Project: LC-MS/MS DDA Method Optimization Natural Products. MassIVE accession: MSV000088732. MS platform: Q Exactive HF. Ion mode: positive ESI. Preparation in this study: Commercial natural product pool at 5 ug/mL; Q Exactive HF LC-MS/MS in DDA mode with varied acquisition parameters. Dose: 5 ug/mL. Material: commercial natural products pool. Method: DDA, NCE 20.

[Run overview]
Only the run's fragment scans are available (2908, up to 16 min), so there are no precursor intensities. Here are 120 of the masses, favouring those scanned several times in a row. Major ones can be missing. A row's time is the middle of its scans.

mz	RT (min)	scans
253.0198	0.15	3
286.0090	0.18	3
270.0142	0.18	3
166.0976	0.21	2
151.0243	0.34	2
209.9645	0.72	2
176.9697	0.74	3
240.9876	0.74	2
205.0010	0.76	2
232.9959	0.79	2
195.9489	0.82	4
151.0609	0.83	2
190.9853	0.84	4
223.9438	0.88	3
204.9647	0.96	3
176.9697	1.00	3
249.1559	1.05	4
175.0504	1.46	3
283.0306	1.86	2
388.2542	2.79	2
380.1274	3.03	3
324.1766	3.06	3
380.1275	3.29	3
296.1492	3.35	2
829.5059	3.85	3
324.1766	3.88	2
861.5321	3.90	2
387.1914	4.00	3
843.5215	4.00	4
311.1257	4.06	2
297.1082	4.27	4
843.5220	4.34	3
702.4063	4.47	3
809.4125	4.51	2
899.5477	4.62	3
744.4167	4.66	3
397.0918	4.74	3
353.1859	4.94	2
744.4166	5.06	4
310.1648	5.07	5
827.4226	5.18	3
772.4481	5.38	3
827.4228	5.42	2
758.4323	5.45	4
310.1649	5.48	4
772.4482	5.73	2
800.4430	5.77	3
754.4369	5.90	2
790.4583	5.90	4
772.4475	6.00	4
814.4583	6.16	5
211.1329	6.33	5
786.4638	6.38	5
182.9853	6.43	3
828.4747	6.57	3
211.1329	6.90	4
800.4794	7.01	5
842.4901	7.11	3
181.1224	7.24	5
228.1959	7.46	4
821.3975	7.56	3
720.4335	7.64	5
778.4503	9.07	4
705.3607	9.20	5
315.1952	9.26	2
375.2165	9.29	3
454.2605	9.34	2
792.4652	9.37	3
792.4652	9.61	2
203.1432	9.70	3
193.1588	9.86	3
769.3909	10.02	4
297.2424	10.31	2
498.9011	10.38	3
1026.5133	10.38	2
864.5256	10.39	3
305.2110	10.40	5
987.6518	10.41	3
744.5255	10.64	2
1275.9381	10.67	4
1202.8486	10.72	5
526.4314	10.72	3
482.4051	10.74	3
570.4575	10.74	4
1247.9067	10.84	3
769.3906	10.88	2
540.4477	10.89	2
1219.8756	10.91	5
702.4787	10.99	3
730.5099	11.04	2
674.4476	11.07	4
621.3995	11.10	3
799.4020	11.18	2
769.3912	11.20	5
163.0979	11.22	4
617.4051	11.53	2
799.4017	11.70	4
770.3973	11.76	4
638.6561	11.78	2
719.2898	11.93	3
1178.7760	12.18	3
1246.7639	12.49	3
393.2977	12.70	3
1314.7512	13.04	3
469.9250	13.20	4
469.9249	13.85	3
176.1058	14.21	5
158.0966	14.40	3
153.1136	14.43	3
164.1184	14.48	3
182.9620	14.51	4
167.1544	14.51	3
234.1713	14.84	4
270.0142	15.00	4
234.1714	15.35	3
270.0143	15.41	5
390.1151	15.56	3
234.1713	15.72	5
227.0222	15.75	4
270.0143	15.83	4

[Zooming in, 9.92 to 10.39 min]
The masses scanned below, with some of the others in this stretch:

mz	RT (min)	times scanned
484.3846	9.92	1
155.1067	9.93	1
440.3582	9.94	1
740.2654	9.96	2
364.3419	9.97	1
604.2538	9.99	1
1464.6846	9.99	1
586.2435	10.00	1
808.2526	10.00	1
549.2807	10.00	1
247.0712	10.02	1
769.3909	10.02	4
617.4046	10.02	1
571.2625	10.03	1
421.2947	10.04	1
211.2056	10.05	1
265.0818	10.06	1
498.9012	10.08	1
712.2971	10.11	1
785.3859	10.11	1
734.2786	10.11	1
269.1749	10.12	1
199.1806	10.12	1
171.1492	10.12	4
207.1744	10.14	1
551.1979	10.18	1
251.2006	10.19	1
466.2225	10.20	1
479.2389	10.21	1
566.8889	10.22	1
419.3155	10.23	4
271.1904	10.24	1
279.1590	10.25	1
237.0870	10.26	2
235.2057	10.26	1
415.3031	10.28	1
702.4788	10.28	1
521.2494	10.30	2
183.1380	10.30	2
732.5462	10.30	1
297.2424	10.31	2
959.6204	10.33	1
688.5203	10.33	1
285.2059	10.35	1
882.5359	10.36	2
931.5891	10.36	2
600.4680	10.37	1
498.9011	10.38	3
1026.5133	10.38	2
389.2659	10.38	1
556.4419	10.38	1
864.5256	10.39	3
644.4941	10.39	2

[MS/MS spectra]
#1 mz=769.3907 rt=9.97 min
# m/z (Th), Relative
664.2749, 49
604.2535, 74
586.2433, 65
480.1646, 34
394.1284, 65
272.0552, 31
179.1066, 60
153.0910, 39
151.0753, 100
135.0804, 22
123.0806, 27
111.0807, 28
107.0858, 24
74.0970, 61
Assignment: Ion C41H57N2O12+, likely [M+H]+ of C41H56N2O12; structure open. A better scan would help confirm this.
Chance of each structure for C41H56N2O12 [M+H]+: CCN(CC)C(=O)COc1cc2c(O)c3c(O)c(C)c4c(c13)C(=O)C(C)(OC=CC(OC)C(C)C(O)C(C)C(O)C(C)C(O)C(C)C=CC=C(C)C(=O)N2)O4 (0.21); CCCNCc1c2c(O)c3c(O)c(C)c4c(c3c1O)C(=O)C(C)(OC=CC(OC)C(C)C(OC(C)=O)C(C)C(O)C(C)C(O)C(C)C=CC=C(C)C(=O)N2)O4 (0.05); not listed (0.74)
Annotated peaks: 74.0970 C4H12N+; 107.0858 C8H11+; 111.0807 C7H11O+; 123.0806 C8H11O+; 135.0804 C9H11O+; 151.0753 C9H11O2+; 153.0910 C9H13O2+; 179.1066 C11H15O2+; 272.0552 C14H10NO5+; 394.1284 C22H20NO6+; 480.1646 C26H26NO8+; 604.2535 C31H40O12+•

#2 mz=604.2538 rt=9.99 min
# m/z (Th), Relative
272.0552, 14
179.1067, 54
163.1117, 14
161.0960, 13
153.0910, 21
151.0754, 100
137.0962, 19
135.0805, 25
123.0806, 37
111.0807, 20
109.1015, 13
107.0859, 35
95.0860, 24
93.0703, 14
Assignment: Ion formula probably C34H38NO9+.
Chance of each structure for C34H41NO11 [M+H-2H2O]+: Demethyl-desacetyl-rifamycin S, CC1=CC=CC(C)C(O)C(C)C(O)C(C)C(O)C(C)C(O)C=COC2(C)Oc3c(C)c(O)c4c(c3C2=O)C(=O)C=C(NC1=O)C4=O (0.10); not listed (0.90)
Annotated peaks: 93.0703 C7H9+; 95.0860 C7H11+; 107.0859 C8H11+; 109.1015 C8H13+; 111.0807 C7H11O+; 123.0806 C8H11O+; 135.0805 C9H11O+; 137.0962 C9H13O+; 151.0754 C9H11O2+; 153.0910 C9H13O2+; 161.0960 C11H13O+; 163.1117 C11H15O+; 179.1067 C11H15O2+; 272.0552 C14H10NO5+

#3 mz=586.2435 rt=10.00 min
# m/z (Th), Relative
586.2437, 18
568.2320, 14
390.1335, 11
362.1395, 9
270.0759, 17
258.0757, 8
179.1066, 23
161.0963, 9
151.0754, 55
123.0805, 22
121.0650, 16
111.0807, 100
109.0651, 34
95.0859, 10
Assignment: Level 4: C34H36NO8+.
Annotated peaks: 95.0859 C7H11+; 109.0651 C7H9O+; 111.0807 C7H11O+; 121.0650 C8H9O+; 123.0805 C8H11O+; 151.0754 C9H11O2+; 161.0963 C11H13O+; 179.1066 C11H15O2+; 258.0757 C14H12NO4+; 270.0759 C15H12NO4+; 362.1395 C22H20NO4+; 390.1335 C23H20NO5+; 568.2320 C34H34NO7+; 586.2437 C34H36NO8+ (precursor)

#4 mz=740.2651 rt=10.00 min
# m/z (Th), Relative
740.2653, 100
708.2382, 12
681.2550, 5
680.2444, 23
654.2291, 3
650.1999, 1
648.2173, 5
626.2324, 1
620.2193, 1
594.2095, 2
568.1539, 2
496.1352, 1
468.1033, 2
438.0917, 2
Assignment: Neutral losses: CH4O to 708.2382, C2H4O2 to 680.2444.

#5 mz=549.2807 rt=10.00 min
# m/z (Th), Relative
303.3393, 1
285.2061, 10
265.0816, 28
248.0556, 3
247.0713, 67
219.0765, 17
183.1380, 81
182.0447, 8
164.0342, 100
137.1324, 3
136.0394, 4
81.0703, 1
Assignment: Tentatively Antimycin A, CCCCCCC1C(=O)OC(C)C(NC(=O)c2cccc(NC=O)c2O)C(=O)OC(C)C1OC(=O)CC(C)C or a related isomer (C28H40N2O9, [M+H]+). Class: Benzene and substituted derivatives.
Annotated peaks: 164.0342 C8H6NO3+; 182.0447 C8H8NO4+; 183.1380 C11H19O2+; 219.0765 C11H11N2O3+; 247.0713 C12H11N2O4+; 265.0816 C12H13N2O5+; 285.2061 C16H29O4+

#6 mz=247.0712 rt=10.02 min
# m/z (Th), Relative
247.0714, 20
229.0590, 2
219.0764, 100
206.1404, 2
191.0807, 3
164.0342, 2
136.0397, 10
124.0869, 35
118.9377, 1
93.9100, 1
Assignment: Ion formula probably C12H11N2O4+.
Annotated peaks: 136.0397 C7H6NO2+; 219.0764 C11H11N2O3+; 247.0714 C12H11N2O4+ (precursor)

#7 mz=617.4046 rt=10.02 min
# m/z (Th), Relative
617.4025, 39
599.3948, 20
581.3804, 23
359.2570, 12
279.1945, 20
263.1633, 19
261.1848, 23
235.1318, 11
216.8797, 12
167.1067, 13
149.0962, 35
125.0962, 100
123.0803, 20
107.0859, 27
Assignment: Composition C36H57O8+; not identified further.
Annotated peaks: 107.0859 C8H11+; 123.0803 C8H11O+; 125.0962 C8H13O+; 149.0962 C10H13O+; 167.1067 C10H15O2+; 261.1848 C17H25O2+; 599.3948 C36H55O7+; 617.4025 C36H57O8+ (precursor)

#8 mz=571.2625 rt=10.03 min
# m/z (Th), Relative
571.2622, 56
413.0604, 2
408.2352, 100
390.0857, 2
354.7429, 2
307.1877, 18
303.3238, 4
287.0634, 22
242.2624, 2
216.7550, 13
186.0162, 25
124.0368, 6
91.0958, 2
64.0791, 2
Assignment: Elutes with scan 5, and the two masses fit one molecule, C28H40N2O9, as [M+H]+ there and [M+Na]+ here. Likely Antimycin A, CCCCCCC1C(=O)OC(C)C(NC(=O)c2cccc(NC=O)c2O)C(=O)OC(C)C1OC(=O)CC(C)C or a close isomer (C28H40N2O9, [M+Na]+). Class: Benzene and substituted derivatives.
Chance of each structure for C28H40N2O9 [M+Na]+: Antimycin A, CCCCCCC1C(=O)OC(C)C(NC(=O)c2cccc(NC=O)c2O)C(=O)OC(C)C1OC(=O)CC(C)C (0.35); Antimycin A1a, CCCCCCC1C(=O)OC(C)C(NC(=O)c2cccc(NC=O)c2O)C(=O)OC(C)C1OC(=O)C(C)CC (0.16); CCCCCCC(=O)OC1C(C)OC(=O)C(NC(=O)c2cccc(NC=O)c2O)C(C)OC(=O)C1CCCC (0.10); Antimycin A13, CCCCC1C(=O)OC(C)C(NC(=O)c2cccc(NC=O)c2O)C(=O)OC(C)C1OC(=O)CCC(C)CC (0.07); not listed (0.32)
Annotated peaks: 124.0368 C4H7NNaO2+; 186.0162 C8H5NNaO3+; 287.0634 C12H12N2NaO5+; 408.2352 C20H35NNaO6+; 571.2622 C28H40N2NaO9+ (precursor)

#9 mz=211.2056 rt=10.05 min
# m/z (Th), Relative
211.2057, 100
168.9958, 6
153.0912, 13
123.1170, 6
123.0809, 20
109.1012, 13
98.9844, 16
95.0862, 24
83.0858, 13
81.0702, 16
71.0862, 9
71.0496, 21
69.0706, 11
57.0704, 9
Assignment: Composition C14H27O+; not identified further.
Annotated peaks: 57.0704 C4H9+; 69.0706 C5H9+; 71.0496 C4H7O+; 71.0862 C5H11+; 81.0702 C6H9+; 83.0858 C6H11+; 95.0862 C7H11+; 109.1012 C8H13+; 123.1170 C9H15+; 211.2057 C14H27O+ (precursor)

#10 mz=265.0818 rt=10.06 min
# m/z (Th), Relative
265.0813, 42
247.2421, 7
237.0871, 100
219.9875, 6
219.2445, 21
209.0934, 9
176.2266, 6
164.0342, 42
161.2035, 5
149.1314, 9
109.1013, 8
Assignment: Composition C12H13N2O5+; not identified further. Possibly formed in the source.
Annotated peaks: 164.0342 C8H6NO3+; 237.0871 C11H13N2O4+; 265.0813 C12H13N2O5+ (precursor)

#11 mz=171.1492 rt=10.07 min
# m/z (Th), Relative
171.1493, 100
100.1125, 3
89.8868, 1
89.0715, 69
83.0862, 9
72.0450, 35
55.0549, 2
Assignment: Ion C9H19N2O+, likely [M+H]+ of C9H18N2O; structure open.
Chance of each structure for C9H18N2O [M+H]+: 3-Cyclohexyl-1,1-dimethylurea, CN(C)C(=O)NC1CCCCC1 (0.15); not listed (0.85)
Annotated peaks: 72.0450 C3H6NO+; 83.0862 C6H11+; 89.0715 C3H9N2O+; 171.1493 C9H19N2O+ (precursor)

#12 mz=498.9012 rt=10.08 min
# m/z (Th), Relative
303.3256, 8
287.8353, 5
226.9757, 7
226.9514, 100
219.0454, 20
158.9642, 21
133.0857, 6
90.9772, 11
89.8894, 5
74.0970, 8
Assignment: Reads as salt cluster ion.

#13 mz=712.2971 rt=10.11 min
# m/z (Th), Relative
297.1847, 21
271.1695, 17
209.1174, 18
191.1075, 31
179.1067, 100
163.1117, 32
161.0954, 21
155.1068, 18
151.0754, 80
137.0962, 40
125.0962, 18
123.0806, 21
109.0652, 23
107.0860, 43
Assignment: Ion formula probably C37H46NO13+.
Chance of each structure for C37H45NO13 [M+H]+: 3-hydroxyrifamycin S, COC1C=COC2(C)Oc3c(C)c(O)c4c(c3C2=O)C(=O)C(=O)C(=C4O)NC(=O)C(C)=CC=CC(C)C(O)C(C)C(O)C(C)C(OC(C)=O)C1C (0.10); not listed (0.90)
Annotated peaks: 107.0860 C8H11+; 109.0652 C7H9O+; 123.0806 C8H11O+; 125.0962 C8H13O+; 137.0962 C9H13O+; 151.0754 C9H11O2+; 155.1068 C9H15O2+; 161.0954 C11H13O+; 163.1117 C11H15O+; 179.1067 C11H15O2+; 191.1075 C12H15O2+; 209.1174 C12H17O3+; 271.1695 C18H23O2+; 297.1847 C20H25O2+

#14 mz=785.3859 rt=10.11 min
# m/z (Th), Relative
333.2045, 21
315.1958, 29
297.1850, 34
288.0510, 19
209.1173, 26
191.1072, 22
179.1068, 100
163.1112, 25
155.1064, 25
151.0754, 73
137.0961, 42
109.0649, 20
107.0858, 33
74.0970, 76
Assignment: Ion formula probably C41H57N2O13+.
Annotated peaks: 74.0970 C4H12N+; 107.0858 C8H11+; 109.0649 C7H9O+; 137.0961 C9H13O+; 151.0754 C9H11O2+; 155.1064 C9H15O2+; 163.1112 C11H15O+; 179.1068 C11H15O2+; 191.1072 C12H15O2+; 209.1173 C12H17O3+; 288.0510 C14H10NO6+; 297.1850 C20H25O2+; 315.1958 C20H27O3+

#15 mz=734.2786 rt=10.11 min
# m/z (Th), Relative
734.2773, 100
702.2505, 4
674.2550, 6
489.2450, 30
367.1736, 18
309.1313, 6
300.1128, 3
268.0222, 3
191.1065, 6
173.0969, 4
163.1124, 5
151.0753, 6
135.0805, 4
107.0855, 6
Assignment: Small ions: 163.1124 C11H15O+, 135.0805 C9H11O+, 107.0855 C8H11+.

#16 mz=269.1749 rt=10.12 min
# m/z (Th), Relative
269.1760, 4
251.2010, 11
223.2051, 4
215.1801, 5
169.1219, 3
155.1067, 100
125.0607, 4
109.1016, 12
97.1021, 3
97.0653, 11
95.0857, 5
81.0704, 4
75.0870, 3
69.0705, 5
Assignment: Ion C15H25O4+, likely [M+H]+ of C15H24O4; structure open.
Annotated peaks: 69.0705 C5H9+; 95.0857 C7H11+; 97.0653 C6H9O+; 109.1016 C8H13+; 125.0607 C7H9O2+; 155.1067 C9H15O2+; 269.1760 C15H25O4+ (precursor)

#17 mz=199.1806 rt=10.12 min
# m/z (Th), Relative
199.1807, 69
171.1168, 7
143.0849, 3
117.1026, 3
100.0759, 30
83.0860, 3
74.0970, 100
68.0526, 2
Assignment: Tentatively 3-cyclohexyl-1,1-diethylurea, CCN(CC)C(=O)NC1CCCCC1 or a related isomer (C11H22N2O, [M+H]+). Class: Organic carbonic acids and derivatives.
Chance of each structure for C11H22N2O [M+H]+: 3-cyclohexyl-1,1-diethylurea, CCN(CC)C(=O)NC1CCCCC1 (0.31); not listed (0.69)
Annotated peaks: 74.0970 C4H12N+; 100.0759 C5H10NO+; 199.1807 C11H23N2O+ (precursor)

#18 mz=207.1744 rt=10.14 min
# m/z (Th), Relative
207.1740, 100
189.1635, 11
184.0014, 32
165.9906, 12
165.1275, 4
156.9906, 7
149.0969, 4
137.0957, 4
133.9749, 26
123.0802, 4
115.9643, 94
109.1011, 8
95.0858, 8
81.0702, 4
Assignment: Composition C14H23O+; not identified further. A better scan would help confirm this. Much of the strong signal is not assigned to this ion.

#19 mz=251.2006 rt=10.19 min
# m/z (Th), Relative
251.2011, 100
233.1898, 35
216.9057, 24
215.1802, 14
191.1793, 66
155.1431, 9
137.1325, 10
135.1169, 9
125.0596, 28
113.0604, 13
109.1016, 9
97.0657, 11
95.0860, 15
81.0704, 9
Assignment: [M+H]+ of C16H26O2; best candidate, uncertain: Sclareolide, CC1(C)CCCC2(C)C1CCC1(C)OC(=O)CC12.
Chance of each structure for C16H26O2 [M+H]+: Sclareolide, CC1(C)CCCC2(C)C1CCC1(C)OC(=O)CC12 (0.59); CC1CCC2C(C)(C)CCCC23OC(=O)CC13C (0.07); CC1CC2C(C)(C)CCCC2(C)C2CC(=O)OC12 (0.06); CC1CCC2C(C)(C)CCCC23CC(=O)OC13C (0.05); CC1CCCC2(C)C1CCC(C)C21CCC(=O)O1 (0.03); not listed (0.20)
Annotated peaks: 81.0704 C6H9+; 95.0860 C7H11+; 97.0657 C6H9O+; 109.1016 C8H13+; 113.0604 C6H9O2+; 125.0596 C7H9O2+; 135.1169 C10H15+; 137.1325 C10H17+; 155.1431 C10H19O+; 191.1793 C14H23+; 215.1802 C16H23+; 233.1898 C16H25O+; 251.2011 C16H27O2+ (precursor)

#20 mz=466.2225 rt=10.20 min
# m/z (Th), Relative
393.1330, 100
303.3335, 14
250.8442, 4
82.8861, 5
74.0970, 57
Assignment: Ion formula probably C27H32NO6+.
Annotated peaks: 393.1330 C23H21O6+

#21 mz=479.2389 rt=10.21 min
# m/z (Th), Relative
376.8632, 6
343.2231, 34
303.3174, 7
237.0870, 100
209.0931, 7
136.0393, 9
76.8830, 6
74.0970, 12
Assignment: Ion C24H35N2O8+, likely [M+H]+ of C24H34N2O8; structure open.
Annotated peaks: 74.0970 C4H12N+; 136.0393 C7H6NO2+; 209.0931 C10H13N2O3+; 237.0870 C11H13N2O4+; 343.2231 C17H31N2O5+

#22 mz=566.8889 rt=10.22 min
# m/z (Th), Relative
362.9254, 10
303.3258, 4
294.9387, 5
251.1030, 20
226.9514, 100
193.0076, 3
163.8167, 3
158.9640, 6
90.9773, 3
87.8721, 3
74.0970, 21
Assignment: Reads as salt cluster ion.

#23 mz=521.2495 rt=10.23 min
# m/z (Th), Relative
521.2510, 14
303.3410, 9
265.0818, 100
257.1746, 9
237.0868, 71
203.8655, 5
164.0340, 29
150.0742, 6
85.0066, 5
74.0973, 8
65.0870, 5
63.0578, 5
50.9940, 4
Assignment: [M+H]+ of C26H36N2O9; best candidate, uncertain: Antimycin A3, CCCCC1C(=O)OC(C)C(NC(=O)c2cccc(NC=O)c2O)C(=O)OC(C)C1OC(=O)CC(C)C.
Chance of each structure for C26H36N2O9 [M+H]+: Antimycin A3, CCCCC1C(=O)OC(C)C(NC(=O)c2cccc(NC=O)c2O)C(=O)OC(C)C1OC(=O)CC(C)C (0.50); Antimycin A3a 2'R-epimer, CCCCC1C(=O)OC(C)C(NC(=O)c2cccc(NC=O)c2O)C(=O)OC(C)C1OC(=O)C(C)CC (0.20); CCCCC1C(=O)OC(C)C(NC(=O)c2ccc(NC=O)c(O)c2)C(=O)OC(C)C1OC(=O)C(C)(C)C (0.04); CCCCC1C(=O)OC(C)C(NC(=O)c2cccc(NC=O)c2O)C(=O)OC(C)C1C(=O)OCC(C)C (0.04); not listed (0.22)
Annotated peaks: 74.0973 C4H12N+; 164.0340 C8H6NO3+; 237.0868 C11H13N2O4+; 257.1746 C14H25O4+; 265.0818 C12H13N2O5+; 521.2510 C26H37N2O9+ (precursor)

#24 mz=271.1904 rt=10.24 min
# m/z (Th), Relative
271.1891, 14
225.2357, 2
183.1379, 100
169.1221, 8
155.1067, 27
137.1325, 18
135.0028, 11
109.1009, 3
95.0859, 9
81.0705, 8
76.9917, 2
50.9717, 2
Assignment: Ion C15H27O4+, likely [M+H]+ of C15H26O4; structure open.
Annotated peaks: 81.0705 C6H9+; 95.0859 C7H11+; 137.1325 C10H17+; 155.1067 C9H15O2+; 169.1221 C10H17O2+; 183.1379 C11H19O2+; 271.1891 C15H27O4+ (precursor)

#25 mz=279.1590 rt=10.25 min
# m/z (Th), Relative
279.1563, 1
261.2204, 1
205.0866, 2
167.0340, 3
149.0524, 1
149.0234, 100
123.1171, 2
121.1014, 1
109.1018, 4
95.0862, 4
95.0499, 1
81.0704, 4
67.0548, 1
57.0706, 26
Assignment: Tentatively Dibutyl phthalate, CCCCOC(=O)c1ccccc1C(=O)OCCCC or a related isomer (C16H22O4, [M+H]+). Class: Benzene and substituted derivatives.
Annotated peaks: 57.0706 C4H9+; 95.0862 C7H11+; 149.0234 C8H5O3+; 279.1563 C16H23O4+ (precursor)

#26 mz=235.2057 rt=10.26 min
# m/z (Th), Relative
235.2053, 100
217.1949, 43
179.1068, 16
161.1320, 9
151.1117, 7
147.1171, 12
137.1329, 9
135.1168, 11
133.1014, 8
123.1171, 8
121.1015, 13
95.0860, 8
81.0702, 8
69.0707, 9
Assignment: Composition C16H27O+; not identified further.
Annotated peaks: 69.0707 C5H9+; 81.0702 C6H9+; 95.0860 C7H11+; 121.1015 C9H13+; 123.1171 C9H15+; 133.1014 C10H13+; 135.1168 C10H15+; 137.1329 C10H17+; 147.1171 C11H15+; 151.1117 C10H15O+; 161.1320 C12H17+; 217.1949 C16H25+; 235.2053 C16H27O+ (precursor)

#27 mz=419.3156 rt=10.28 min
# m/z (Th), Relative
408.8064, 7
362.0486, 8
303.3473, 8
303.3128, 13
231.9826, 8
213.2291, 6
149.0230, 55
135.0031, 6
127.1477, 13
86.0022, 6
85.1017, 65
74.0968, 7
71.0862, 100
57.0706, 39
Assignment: Ion C26H43O4+, likely [M+H]+ of C26H42O4; structure open. Class: Benzene and substituted derivatives.
Annotated peaks: 57.0706 C4H9+; 71.0862 C5H11+; 85.1017 C6H13+; 127.1477 C9H19+; 149.0230 C8H5O3+

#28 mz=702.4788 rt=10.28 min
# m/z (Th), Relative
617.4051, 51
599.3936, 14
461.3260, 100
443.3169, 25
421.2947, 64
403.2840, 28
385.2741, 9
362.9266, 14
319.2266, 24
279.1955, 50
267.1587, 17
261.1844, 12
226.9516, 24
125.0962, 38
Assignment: Composition C37H68NO11+; not identified further. Class: Fatty Acyls.
Annotated peaks: 125.0962 C8H13O+; 261.1844 C17H25O2+; 267.1587 C15H23O4+; 279.1955 C17H27O3+; 319.2266 C20H31O3+; 385.2741 C25H37O3+; 421.2947 C25H41O5+; 599.3936 C36H55O7+; 617.4051 C36H57O8+

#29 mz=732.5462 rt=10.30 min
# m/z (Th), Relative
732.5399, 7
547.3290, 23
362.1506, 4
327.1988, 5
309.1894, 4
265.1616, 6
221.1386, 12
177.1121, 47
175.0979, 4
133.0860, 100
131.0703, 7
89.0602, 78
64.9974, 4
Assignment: Ion C36H78NO13+, likely [M+NH4]+ of C36H74O13; structure open. Class: Organooxygen compounds.
Chance of each structure for C36H74O13 [M+NH4]+: CCCCCCCCCCCCOCCOCCOCCOCCOCCOCCOCCOCCOCCOCCOCCOCCO (0.24); CCCCCCCCCCC(C)OCCOCCOCCOCCOCCOCCOCCOCCOCCOCCOCCOCCO (in silico) (0.04); not listed (0.72)
Annotated peaks: 89.0602 C4H9O2+; 131.0703 C6H11O3+; 133.0860 C6H13O3+; 177.1121 C8H17O4+; 221.1386 C10H21O5+; 732.5399 C36H78NO13+ (precursor)

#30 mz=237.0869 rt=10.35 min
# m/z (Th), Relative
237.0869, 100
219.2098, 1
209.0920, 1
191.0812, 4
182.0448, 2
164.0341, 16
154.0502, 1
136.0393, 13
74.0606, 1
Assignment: Ion formula probably C11H13N2O4+.
Annotated peaks: 74.0606 C3H8NO+; 136.0393 C7H6NO2+; 154.0502 C7H8NO3+; 164.0341 C8H6NO3+; 182.0448 C8H8NO4+; 191.0812 C10H11N2O2+; 209.0920 C10H13N2O3+; 237.0869 C11H13N2O4+ (precursor)

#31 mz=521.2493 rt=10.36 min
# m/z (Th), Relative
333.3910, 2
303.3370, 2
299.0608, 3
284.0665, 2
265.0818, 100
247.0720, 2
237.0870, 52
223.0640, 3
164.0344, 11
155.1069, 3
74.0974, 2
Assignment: Putatively Antimycin A3 (C26H36N2O9, [M+H]+): CCCCC1C(=O)OC(C)C(NC(=O)c2cccc(NC=O)c2O)C(=O)OC(C)C1OC(=O)CC(C)C. Belongs to Benzenoids / Benzene and substituted derivatives.
Annotated peaks: 155.1069 C9H15O2+; 164.0344 C8H6NO3+ (piece *C(=O)c1cccc(NC=O)c1O); 237.0870 C11H13N2O4+; 247.0720 C12H11N2O4+; 265.0818 C12H13N2O5+

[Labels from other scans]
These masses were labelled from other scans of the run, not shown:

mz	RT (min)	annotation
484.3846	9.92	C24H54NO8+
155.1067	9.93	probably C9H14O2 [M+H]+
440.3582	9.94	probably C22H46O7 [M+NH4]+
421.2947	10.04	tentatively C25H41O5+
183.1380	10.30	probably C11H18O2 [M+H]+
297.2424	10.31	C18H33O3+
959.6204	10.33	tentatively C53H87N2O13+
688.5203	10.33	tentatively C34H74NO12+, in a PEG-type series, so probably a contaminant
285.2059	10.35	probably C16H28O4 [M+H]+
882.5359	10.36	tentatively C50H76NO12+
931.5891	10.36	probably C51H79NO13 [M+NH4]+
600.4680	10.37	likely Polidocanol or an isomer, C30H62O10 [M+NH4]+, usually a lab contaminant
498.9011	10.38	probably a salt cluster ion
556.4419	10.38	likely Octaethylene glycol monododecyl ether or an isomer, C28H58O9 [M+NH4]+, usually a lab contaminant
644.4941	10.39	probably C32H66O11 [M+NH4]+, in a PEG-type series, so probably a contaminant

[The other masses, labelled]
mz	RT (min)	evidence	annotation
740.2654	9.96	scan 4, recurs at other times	unknown (perhaps background, or a peak's tail)
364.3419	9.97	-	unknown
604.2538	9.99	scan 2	tentatively C34H38NO9+
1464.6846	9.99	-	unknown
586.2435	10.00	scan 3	C34H36NO8+
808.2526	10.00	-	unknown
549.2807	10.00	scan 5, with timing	probably [M+H]+ of the molecule that gives 571.2625 (likely Antimycin A or an isomer)
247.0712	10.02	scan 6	tentatively C12H11N2O4+
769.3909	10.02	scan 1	probably C41H56N2O12 [M+H]+
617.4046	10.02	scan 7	C36H57O8+
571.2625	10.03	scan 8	likely Antimycin A or an isomer, C28H40N2O9 [M+Na]+
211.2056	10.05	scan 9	C14H27O+
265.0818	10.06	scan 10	probably C12H13N2O5+
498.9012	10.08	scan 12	probably a salt cluster ion
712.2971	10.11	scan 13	tentatively C37H46NO13+
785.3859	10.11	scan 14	tentatively C41H57N2O13+
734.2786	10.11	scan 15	unknown
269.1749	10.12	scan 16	probably C15H24O4 [M+H]+
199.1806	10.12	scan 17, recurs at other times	tentatively 3-cyclohexyl-1,1-diethylurea or an isomer, C11H22N2O [M+H]+ (perhaps background, or a peak's tail)
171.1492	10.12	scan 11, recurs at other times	probably C9H18N2O [M+H]+ (perhaps background, or a peak's tail)
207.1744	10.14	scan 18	probably C14H23O+ (the spectrum may be mixed)
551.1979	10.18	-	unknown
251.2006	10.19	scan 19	tentatively Sclareolide, C16H26O2 [M+H]+
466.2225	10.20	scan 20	tentatively C27H32NO6+
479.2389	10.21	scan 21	probably C24H34N2O8 [M+H]+
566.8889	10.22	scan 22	probably a salt cluster ion
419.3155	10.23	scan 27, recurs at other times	probably C26H42O4 [M+H]+ (perhaps background, or a peak's tail)
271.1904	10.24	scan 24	probably C15H26O4 [M+H]+
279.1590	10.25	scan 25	tentatively Dibutyl phthalate or an isomer, C16H22O4 [M+H]+, usually a lab contaminant
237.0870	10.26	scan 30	tentatively C11H13N2O4+
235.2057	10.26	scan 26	C16H27O+
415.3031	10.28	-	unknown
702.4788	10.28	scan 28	C37H68NO11+
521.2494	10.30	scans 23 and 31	putatively Antimycin A3, C26H36N2O9 [M+H]+
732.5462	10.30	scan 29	probably C36H74O13 [M+NH4]+, in a PEG-type series, so probably a contaminant
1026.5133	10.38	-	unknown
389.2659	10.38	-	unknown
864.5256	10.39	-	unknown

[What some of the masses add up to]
- At 10.03 min, 2 masses probably come from one molecule, likely Antimycin A or an isomer (C28H40N2O9): 571.2625 [M+Na]+ and 549.2807 [M+H]+.